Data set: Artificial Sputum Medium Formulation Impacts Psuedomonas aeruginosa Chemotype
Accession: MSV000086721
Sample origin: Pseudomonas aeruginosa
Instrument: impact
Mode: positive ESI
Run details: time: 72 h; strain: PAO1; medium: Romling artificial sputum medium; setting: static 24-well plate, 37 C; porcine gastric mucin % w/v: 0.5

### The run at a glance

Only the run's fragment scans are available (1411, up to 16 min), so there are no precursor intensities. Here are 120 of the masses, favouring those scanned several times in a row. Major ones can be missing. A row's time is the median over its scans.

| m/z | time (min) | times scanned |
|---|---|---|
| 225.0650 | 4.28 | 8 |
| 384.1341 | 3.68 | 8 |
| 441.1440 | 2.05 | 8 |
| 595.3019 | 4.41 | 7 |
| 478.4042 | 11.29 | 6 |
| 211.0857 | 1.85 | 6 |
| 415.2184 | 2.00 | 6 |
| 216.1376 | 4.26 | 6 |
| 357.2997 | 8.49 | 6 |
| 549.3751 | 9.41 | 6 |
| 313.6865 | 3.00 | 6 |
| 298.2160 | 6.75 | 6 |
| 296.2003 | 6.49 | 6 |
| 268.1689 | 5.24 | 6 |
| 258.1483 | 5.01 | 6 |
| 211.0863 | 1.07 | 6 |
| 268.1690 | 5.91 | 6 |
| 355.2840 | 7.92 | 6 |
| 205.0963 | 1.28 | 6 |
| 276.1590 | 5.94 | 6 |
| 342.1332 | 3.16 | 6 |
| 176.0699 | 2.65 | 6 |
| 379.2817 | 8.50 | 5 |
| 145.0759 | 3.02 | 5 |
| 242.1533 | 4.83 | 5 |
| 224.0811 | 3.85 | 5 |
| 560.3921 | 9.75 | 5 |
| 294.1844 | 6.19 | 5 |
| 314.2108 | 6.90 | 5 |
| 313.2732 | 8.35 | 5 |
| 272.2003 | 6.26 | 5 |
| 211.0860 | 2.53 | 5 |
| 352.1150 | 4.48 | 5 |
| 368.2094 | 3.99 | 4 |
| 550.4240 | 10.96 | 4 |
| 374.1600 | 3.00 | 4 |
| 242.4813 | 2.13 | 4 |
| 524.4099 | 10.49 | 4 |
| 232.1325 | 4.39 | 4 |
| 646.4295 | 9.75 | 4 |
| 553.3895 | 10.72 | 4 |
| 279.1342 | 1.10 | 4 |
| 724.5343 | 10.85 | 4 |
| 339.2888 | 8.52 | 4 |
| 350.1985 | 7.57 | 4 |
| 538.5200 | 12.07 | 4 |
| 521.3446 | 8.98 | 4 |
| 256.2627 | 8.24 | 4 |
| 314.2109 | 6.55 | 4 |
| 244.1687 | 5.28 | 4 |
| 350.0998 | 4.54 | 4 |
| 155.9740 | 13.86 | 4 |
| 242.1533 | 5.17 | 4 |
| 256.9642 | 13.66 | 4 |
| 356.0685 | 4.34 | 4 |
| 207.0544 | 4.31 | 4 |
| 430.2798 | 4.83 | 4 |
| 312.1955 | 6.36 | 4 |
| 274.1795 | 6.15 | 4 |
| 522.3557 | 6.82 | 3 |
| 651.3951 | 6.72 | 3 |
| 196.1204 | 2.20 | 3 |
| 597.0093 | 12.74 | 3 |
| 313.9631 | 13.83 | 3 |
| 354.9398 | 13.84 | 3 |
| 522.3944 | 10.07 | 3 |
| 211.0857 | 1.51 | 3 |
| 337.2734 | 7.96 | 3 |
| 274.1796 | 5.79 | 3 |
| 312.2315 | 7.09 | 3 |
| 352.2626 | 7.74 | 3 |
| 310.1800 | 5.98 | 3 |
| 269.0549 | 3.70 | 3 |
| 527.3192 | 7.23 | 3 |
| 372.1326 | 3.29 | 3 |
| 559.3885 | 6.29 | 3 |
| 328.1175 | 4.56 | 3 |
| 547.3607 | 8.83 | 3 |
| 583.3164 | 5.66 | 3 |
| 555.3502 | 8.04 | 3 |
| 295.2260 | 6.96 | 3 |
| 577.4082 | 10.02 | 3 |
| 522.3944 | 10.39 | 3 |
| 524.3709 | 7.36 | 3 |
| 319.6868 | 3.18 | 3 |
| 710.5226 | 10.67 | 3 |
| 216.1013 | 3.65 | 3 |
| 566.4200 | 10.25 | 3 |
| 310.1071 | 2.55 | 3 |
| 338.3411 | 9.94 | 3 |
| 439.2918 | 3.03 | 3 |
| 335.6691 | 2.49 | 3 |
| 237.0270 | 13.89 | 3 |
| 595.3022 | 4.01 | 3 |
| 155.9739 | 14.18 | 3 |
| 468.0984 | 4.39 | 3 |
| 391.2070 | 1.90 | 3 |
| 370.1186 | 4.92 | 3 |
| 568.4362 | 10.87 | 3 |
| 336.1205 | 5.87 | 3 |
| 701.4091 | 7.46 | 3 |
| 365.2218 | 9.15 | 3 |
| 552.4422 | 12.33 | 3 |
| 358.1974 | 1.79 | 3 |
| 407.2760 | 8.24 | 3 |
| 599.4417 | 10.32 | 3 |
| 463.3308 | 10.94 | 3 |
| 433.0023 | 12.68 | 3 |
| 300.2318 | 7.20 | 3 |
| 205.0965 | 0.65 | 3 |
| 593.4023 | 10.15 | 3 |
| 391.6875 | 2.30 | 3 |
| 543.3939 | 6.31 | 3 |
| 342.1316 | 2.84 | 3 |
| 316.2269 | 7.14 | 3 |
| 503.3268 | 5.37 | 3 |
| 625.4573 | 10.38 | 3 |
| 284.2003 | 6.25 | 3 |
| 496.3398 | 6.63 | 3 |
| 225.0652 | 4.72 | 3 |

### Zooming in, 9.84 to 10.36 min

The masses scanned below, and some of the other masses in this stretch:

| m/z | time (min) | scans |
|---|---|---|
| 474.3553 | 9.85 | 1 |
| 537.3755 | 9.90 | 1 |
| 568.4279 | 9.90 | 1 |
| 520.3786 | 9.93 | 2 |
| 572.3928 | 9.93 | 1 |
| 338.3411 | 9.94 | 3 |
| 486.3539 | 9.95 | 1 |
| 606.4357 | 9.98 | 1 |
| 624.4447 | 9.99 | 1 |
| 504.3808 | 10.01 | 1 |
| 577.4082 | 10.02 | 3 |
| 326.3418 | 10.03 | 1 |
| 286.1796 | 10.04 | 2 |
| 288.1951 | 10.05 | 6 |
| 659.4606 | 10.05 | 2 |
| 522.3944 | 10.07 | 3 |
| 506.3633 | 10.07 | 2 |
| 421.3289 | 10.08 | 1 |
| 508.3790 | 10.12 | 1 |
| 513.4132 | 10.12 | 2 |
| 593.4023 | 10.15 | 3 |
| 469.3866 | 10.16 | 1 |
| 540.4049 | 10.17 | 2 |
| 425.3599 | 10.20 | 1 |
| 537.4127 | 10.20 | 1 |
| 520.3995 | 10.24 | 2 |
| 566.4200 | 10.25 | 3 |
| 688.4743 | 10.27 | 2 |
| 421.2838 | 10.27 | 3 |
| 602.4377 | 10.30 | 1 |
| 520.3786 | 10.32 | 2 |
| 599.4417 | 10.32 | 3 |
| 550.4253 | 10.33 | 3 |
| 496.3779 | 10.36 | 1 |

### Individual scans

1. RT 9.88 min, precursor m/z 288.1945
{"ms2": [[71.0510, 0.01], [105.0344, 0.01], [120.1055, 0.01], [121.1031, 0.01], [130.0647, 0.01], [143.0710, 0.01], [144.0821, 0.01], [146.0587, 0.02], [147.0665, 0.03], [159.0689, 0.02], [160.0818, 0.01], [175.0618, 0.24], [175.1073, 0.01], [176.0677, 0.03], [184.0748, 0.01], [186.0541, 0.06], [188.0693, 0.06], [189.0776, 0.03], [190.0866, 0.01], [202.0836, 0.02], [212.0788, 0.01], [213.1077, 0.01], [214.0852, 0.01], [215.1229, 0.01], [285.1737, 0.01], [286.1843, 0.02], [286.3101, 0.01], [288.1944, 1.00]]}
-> The ion is C18H26NO2+.
Peaks: m/z 130.0647 C9H8N+ | m/z 146.0587 C9H8NO+ | m/z 188.0693 C11H10NO2+ | m/z 288.1944 C18H26NO2+ (precursor)

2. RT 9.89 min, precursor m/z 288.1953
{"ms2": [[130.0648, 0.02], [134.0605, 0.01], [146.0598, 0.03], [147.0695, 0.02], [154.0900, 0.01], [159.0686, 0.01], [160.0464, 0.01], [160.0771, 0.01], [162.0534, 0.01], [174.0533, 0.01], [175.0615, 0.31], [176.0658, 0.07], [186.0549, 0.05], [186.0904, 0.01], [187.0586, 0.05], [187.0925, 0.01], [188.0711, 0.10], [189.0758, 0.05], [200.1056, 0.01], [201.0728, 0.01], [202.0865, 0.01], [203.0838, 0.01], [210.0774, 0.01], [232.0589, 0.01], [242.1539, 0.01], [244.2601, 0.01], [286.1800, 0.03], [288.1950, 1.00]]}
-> The ion is C18H26NO2+.
Peaks: m/z 130.0648 C9H8N+ | m/z 146.0598 C9H8NO+ | m/z 186.0904 C12H12NO+ | m/z 188.0711 C11H10NO2+ | m/z 200.1056 C13H14NO+ loss of C5H12O | m/z 288.1950 C18H26NO2+ (precursor)

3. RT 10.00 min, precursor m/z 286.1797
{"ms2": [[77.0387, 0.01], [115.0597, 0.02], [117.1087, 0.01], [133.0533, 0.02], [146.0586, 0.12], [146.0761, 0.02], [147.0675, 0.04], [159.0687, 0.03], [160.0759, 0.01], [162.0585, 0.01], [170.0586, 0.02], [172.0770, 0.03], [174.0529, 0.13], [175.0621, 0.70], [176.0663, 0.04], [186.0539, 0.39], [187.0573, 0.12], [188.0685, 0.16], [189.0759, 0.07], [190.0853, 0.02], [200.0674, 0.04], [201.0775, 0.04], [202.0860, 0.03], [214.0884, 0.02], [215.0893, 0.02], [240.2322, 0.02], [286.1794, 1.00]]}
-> Likely formula C18H23NO2 ([M+H]+, ion C18H24NO2+).
Peaks: m/z 146.0586 C9H8NO+ | m/z 172.0770 C11H10NO+ | m/z 186.0539 C11H8NO2+ | m/z 202.0860 C12H12NO2+ loss of C6H12 | m/z 286.1794 C18H24NO2+ (precursor)

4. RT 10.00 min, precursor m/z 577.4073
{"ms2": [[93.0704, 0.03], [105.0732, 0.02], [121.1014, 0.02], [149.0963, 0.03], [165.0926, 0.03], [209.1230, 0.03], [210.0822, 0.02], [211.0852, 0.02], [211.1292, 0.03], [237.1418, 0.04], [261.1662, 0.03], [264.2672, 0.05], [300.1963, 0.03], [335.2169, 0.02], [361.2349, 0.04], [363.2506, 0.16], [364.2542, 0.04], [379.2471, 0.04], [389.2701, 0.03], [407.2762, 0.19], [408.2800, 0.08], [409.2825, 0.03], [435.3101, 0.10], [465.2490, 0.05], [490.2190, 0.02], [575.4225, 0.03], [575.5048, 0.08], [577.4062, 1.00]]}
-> By mass alone: 121.1014 C9H13+, 93.0704 C7H9+.

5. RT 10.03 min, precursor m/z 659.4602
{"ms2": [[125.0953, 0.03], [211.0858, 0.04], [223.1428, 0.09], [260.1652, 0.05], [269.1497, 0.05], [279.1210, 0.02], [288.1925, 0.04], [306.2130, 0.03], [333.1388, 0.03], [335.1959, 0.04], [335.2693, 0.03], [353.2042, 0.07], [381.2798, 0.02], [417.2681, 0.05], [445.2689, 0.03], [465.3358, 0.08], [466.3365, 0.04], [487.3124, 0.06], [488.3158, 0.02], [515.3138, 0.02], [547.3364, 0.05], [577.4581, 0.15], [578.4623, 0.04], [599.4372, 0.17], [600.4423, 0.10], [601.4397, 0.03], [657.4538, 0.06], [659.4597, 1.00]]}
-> Likely formula C36H64N2O7 ([M+Na]+, ion C36H64N2NaO7+).
Peaks: m/z 125.0953 C8H13O+ | m/z 260.1652 C16H22NO2+ | m/z 288.1925 C16H27NNaO2+ | m/z 445.2689 C23H38N2NaO5+ | m/z 487.3124 C26H44N2NaO5+ | m/z 547.3364 C28H48N2NaO7+ | m/z 599.4372 C34H60N2NaO5+ loss of C2H4O2

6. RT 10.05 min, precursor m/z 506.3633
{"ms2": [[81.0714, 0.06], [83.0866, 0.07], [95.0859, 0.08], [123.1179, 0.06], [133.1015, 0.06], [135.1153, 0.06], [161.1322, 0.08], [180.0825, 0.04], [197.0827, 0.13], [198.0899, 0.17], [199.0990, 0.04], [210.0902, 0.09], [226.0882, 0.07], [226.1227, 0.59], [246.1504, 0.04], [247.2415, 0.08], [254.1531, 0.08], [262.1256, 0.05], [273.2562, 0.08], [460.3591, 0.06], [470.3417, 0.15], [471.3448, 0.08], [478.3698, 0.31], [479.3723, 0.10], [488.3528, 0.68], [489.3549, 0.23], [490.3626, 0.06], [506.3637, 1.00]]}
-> Neutral losses: H2O to 488.3528, CO to 478.3698, 2 H2O to 470.3417. By mass alone: 161.1322 C12H17+, 133.1015 C10H13+, 123.1179 C9H15+, 95.0859 C7H11+, 83.0866 C6H11+.

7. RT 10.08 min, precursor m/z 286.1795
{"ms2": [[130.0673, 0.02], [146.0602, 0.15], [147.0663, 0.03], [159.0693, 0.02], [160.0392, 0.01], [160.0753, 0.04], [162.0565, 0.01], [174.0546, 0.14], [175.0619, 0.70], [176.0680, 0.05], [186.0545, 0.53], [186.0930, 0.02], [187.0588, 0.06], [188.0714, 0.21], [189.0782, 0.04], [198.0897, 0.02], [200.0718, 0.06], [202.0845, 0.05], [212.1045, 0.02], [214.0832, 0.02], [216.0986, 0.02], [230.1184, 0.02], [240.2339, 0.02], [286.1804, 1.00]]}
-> Likely formula C18H23NO2 ([M+H]+, ion C18H24NO2+). Likely class: Quinolines and derivatives.
Peaks: m/z 146.0602 C9H8NO+ | m/z 160.0753 C10H10NO+ | m/z 174.0546 C10H8NO2+ | m/z 186.0545 C11H8NO2+ | m/z 188.0714 C11H10NO2+ loss of C7H14 | m/z 200.0718 C12H10NO2+ loss of C6H14 | m/z 202.0845 C12H12NO2+ loss of C6H12 | m/z 286.1804 C18H24NO2+ (precursor)

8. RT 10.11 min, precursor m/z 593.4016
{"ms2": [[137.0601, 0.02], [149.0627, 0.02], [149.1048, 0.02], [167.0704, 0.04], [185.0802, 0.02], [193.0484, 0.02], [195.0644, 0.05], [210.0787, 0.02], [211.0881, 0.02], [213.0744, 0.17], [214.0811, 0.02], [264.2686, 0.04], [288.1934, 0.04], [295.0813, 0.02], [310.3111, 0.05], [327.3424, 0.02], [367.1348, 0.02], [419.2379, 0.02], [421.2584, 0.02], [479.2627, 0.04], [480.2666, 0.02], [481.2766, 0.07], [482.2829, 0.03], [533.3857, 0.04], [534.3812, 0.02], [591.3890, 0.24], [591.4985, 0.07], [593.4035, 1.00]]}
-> Likely formula C32H58O8 ([M+Na]+, ion C32H58NaO8+).
Structure candidates for C32H58O8 [M+Na]+, most likely first: tris(2-ethylhexyl) 2-acetyloxypropane-1,2,3-tricarboxylate, CCCCC(CC)COC(=O)CC(CC(=O)OCC(CC)CCCC)(OC(C)=O)C(=O)OCC(CC)CCCC (0.40) | other (0.60)
Peaks: m/z 137.0601 C8H9O2+ | m/z 167.0704 C9H11O3+ | m/z 185.0802 C9H13O4+ | m/z 195.0644 C10H11O4+ | m/z 367.1348 C16H24NaO8+ | m/z 419.2379 C22H36NaO6+ | m/z 421.2584 C22H38NaO6+ | m/z 479.2627 C24H40NaO8+ | m/z 481.2766 C24H42NaO8+ | m/z 533.3857 C32H53O6+ | m/z 593.4035 C32H58NaO8+ (precursor)

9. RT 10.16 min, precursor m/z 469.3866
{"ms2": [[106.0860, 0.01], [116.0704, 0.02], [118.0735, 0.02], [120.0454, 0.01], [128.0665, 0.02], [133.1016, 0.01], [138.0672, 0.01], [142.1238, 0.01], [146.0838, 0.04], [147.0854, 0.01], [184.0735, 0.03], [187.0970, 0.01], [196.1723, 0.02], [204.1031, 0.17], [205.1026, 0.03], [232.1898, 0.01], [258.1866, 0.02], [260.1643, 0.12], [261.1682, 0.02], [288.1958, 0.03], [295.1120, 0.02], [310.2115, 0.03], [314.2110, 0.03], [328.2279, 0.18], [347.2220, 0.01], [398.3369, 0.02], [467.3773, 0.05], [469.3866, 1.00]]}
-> By mass alone: 142.1238 C8H16NO+, 133.1016 C10H13+, 116.0704 C5H10NO2+, 106.0860 C4H12NO2+.

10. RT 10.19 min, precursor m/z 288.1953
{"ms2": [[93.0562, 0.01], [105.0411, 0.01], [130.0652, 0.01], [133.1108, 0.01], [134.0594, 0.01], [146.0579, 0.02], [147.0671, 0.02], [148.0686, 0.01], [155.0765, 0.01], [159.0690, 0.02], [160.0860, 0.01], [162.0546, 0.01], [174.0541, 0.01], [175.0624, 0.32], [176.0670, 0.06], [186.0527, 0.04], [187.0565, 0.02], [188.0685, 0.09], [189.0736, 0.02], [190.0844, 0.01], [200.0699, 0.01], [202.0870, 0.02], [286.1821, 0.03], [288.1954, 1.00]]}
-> The ion is C18H26NO2+. This scan alone may not settle the call.
Peaks: m/z 130.0652 C9H8N+ | m/z 162.0546 C9H8NO2+ | m/z 202.0870 C12H12NO2+ loss of C6H14 | m/z 288.1954 C18H26NO2+ (precursor)

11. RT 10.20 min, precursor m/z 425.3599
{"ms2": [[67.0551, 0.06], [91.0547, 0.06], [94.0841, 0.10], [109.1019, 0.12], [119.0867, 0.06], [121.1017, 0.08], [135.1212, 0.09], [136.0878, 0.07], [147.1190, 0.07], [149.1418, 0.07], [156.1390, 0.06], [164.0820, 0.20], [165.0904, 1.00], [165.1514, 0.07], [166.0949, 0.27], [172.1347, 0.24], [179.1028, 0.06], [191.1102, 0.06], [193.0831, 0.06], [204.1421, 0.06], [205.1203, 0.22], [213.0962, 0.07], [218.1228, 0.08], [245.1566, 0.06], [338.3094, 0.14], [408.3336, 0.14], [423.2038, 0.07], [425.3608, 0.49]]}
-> Tentative composition C26H49O4+. This scan alone may not settle the call.
Peaks: m/z 67.0551 C5H7+ | m/z 91.0547 C7H7+ | m/z 109.1019 C8H13+ | m/z 119.0867 C9H11+ | m/z 121.1017 C9H13+ | m/z 165.0904 C10H13O2+ | m/z 425.3608 C26H49O4+ (precursor)

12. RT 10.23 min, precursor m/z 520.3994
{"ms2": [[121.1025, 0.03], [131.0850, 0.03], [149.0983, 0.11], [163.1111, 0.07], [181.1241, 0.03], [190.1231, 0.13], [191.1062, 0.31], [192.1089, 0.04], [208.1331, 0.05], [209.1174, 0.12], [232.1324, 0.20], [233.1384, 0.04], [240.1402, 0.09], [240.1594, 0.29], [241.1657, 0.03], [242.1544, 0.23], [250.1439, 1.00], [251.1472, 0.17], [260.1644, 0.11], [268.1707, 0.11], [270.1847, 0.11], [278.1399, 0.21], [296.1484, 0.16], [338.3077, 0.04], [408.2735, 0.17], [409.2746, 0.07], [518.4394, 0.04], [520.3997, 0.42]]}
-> Tentative composition C28H58NO5S+. This scan alone may not settle the call.

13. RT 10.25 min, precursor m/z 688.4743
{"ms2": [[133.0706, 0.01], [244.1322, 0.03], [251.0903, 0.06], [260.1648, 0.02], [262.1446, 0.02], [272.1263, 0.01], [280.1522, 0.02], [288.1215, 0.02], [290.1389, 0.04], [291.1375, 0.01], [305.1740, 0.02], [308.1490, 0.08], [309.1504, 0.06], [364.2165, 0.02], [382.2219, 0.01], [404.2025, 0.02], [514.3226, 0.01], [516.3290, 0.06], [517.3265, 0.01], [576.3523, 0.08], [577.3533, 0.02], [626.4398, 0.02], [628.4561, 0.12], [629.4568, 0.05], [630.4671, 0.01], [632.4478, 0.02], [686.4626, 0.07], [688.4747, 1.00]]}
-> Candidate ion formulas, none certain: C33H71NO11P+ 0.09. Neutral losses: C2H4O2 to 628.4561.

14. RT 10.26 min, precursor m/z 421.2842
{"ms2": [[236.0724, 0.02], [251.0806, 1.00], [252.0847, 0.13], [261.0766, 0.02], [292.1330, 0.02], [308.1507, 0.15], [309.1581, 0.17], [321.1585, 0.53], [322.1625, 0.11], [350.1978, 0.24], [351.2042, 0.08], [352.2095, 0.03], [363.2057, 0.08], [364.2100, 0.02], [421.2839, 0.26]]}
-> Likely formula C27H36N2O2 ([M+H]+, ion C27H37N2O2+). Likely class: Anthracenes.
Structure candidates for C27H36N2O2 [M+H]+, most likely first: 1-(2-ethylhexylamino)-4-(pentylamino)anthracene-9,10-dione, CCCCCNc1ccc(NCC(CC)CCCC)c2c1C(=O)c1ccccc1C2=O (0.10) | CCCCCCCCNc1ccc(NCCCCC)c2c1C(=O)c1ccccc1C2=O (in silico) (0.09) | CCCCC(CC)CNc1ccc(NCCC(C)C)c2c1C(=O)c1ccccc1C2=O (0.09) | other (0.72)
Peaks: m/z 251.0806 C15H11N2O2+ | m/z 309.1581 C19H21N2O2+ | m/z 321.1585 C20H21N2O2+ | m/z 351.2042 C22H27N2O2+ loss of C5H10 | m/z 363.2057 C23H27N2O2+ loss of C4H10 | m/z 421.2839 C27H37N2O2+ (precursor)

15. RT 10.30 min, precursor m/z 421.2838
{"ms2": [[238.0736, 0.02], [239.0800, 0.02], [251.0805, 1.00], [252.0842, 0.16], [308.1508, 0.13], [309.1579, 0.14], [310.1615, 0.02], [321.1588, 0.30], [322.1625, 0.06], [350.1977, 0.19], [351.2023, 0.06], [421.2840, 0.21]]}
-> Likely formula C27H36N2O2 ([M+H]+, ion C27H37N2O2+).
Structure candidates for C27H36N2O2 [M+H]+, most likely first: 1-(2-ethylhexylamino)-4-(pentylamino)anthracene-9,10-dione, CCCCCNc1ccc(NCC(CC)CCCC)c2c1C(=O)c1ccccc1C2=O (0.10) | CCCCCCCCNc1ccc(NCCCCC)c2c1C(=O)c1ccccc1C2=O (in silico) (0.09) | CCCCC(CC)CNc1ccc(NCCC(C)C)c2c1C(=O)c1ccccc1C2=O (0.09) | other (0.72)
Peaks: m/z 251.0805 C15H11N2O2+ | m/z 309.1579 C19H21N2O2+ | m/z 321.1588 C20H21N2O2+ | m/z 421.2840 C27H37N2O2+ (precursor)

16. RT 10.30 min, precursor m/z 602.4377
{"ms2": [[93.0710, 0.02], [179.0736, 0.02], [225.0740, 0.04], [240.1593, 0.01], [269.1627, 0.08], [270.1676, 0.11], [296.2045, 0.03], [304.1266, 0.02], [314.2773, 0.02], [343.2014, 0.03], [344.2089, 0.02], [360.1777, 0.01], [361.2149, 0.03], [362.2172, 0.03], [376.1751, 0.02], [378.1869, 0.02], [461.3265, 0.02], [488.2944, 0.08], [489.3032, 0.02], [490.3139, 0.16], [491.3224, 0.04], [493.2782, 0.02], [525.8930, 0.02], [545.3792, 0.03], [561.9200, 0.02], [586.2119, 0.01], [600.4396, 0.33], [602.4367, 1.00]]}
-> Tentative composition C34H61NNaO6+. This scan alone may not settle the call.
Peaks: m/z 93.0710 C7H9+ | m/z 240.1593 C13H22NO3+ | m/z 296.2045 C13H30NO6+ | m/z 344.2089 C17H30NO6+ | m/z 360.1777 C18H27NNaO5+ | m/z 376.1751 C18H27NNaO6+ | m/z 378.1869 C18H29NNaO6+ | m/z 488.2944 C26H43NNaO6+ | m/z 490.3139 C26H45NNaO6+ | m/z 545.3792 C31H54NaO6+ loss of C3H7N | m/z 602.4367 C34H61NNaO6+ (precursor)

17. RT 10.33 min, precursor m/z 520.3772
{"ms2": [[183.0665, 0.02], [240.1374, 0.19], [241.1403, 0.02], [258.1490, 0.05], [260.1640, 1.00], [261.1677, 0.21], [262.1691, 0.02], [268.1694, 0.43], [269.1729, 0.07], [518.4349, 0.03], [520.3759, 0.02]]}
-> Tentative composition C32H51NNaO3+. Another ion of the same compound would help confirm this.
Peaks: m/z 258.1490 C16H20NO2+ | m/z 268.1694 C18H22NO+ | m/z 520.3759 C32H51NNaO3+ (precursor)

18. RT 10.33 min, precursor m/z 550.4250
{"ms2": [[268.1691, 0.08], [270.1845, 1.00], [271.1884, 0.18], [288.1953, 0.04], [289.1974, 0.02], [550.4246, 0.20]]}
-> Tentative composition C36H56NO3+.
Structure candidates for C36H55NO3 [M+H]+, most likely first: CCCCCC=CCC=CCCCCCCCC(=O)OCCCCCCCCCc1cc(=O)c2ccccc2[nH]1 (in silico) (0.11) | other (0.89)
Peaks: m/z 268.1691 C18H22NO+ | m/z 270.1845 C18H24NO+ | m/z 550.4246 C36H56NO3+ (precursor)

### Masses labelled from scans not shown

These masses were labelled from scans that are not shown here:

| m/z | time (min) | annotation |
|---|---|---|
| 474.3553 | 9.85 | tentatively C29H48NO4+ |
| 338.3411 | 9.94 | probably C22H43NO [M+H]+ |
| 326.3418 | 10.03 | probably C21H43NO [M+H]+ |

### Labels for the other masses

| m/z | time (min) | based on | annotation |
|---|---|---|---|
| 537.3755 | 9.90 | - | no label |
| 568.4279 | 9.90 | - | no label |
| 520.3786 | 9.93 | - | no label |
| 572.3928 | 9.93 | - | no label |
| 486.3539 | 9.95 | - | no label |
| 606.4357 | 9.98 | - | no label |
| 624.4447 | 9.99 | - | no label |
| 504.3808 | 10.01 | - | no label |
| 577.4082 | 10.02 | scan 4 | no label |
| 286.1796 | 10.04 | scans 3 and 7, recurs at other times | probably C18H23NO2 [M+H]+ (perhaps background, or a peak's tail) |
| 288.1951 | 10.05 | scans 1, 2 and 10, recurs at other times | C18H26NO2+ (perhaps background, or a peak's tail) |
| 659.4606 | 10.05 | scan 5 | probably C36H64N2O7 [M+Na]+ |
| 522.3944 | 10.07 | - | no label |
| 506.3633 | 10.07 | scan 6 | no label |
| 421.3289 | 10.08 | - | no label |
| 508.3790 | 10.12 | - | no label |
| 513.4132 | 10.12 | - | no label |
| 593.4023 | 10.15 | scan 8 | probably C32H58O8 [M+Na]+ |
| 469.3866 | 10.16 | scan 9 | no label |
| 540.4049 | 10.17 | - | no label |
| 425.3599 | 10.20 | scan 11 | tentatively C26H49O4+ |
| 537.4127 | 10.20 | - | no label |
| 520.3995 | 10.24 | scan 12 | tentatively C28H58NO5S+ |
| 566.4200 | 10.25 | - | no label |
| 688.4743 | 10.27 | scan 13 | no label |
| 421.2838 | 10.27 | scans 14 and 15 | probably C27H36N2O2 [M+H]+ |
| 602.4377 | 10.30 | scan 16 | tentatively C34H61NNaO6+ |
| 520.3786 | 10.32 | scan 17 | tentatively C32H51NNaO3+ |
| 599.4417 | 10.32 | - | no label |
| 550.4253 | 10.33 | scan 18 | tentatively C36H56NO3+ |
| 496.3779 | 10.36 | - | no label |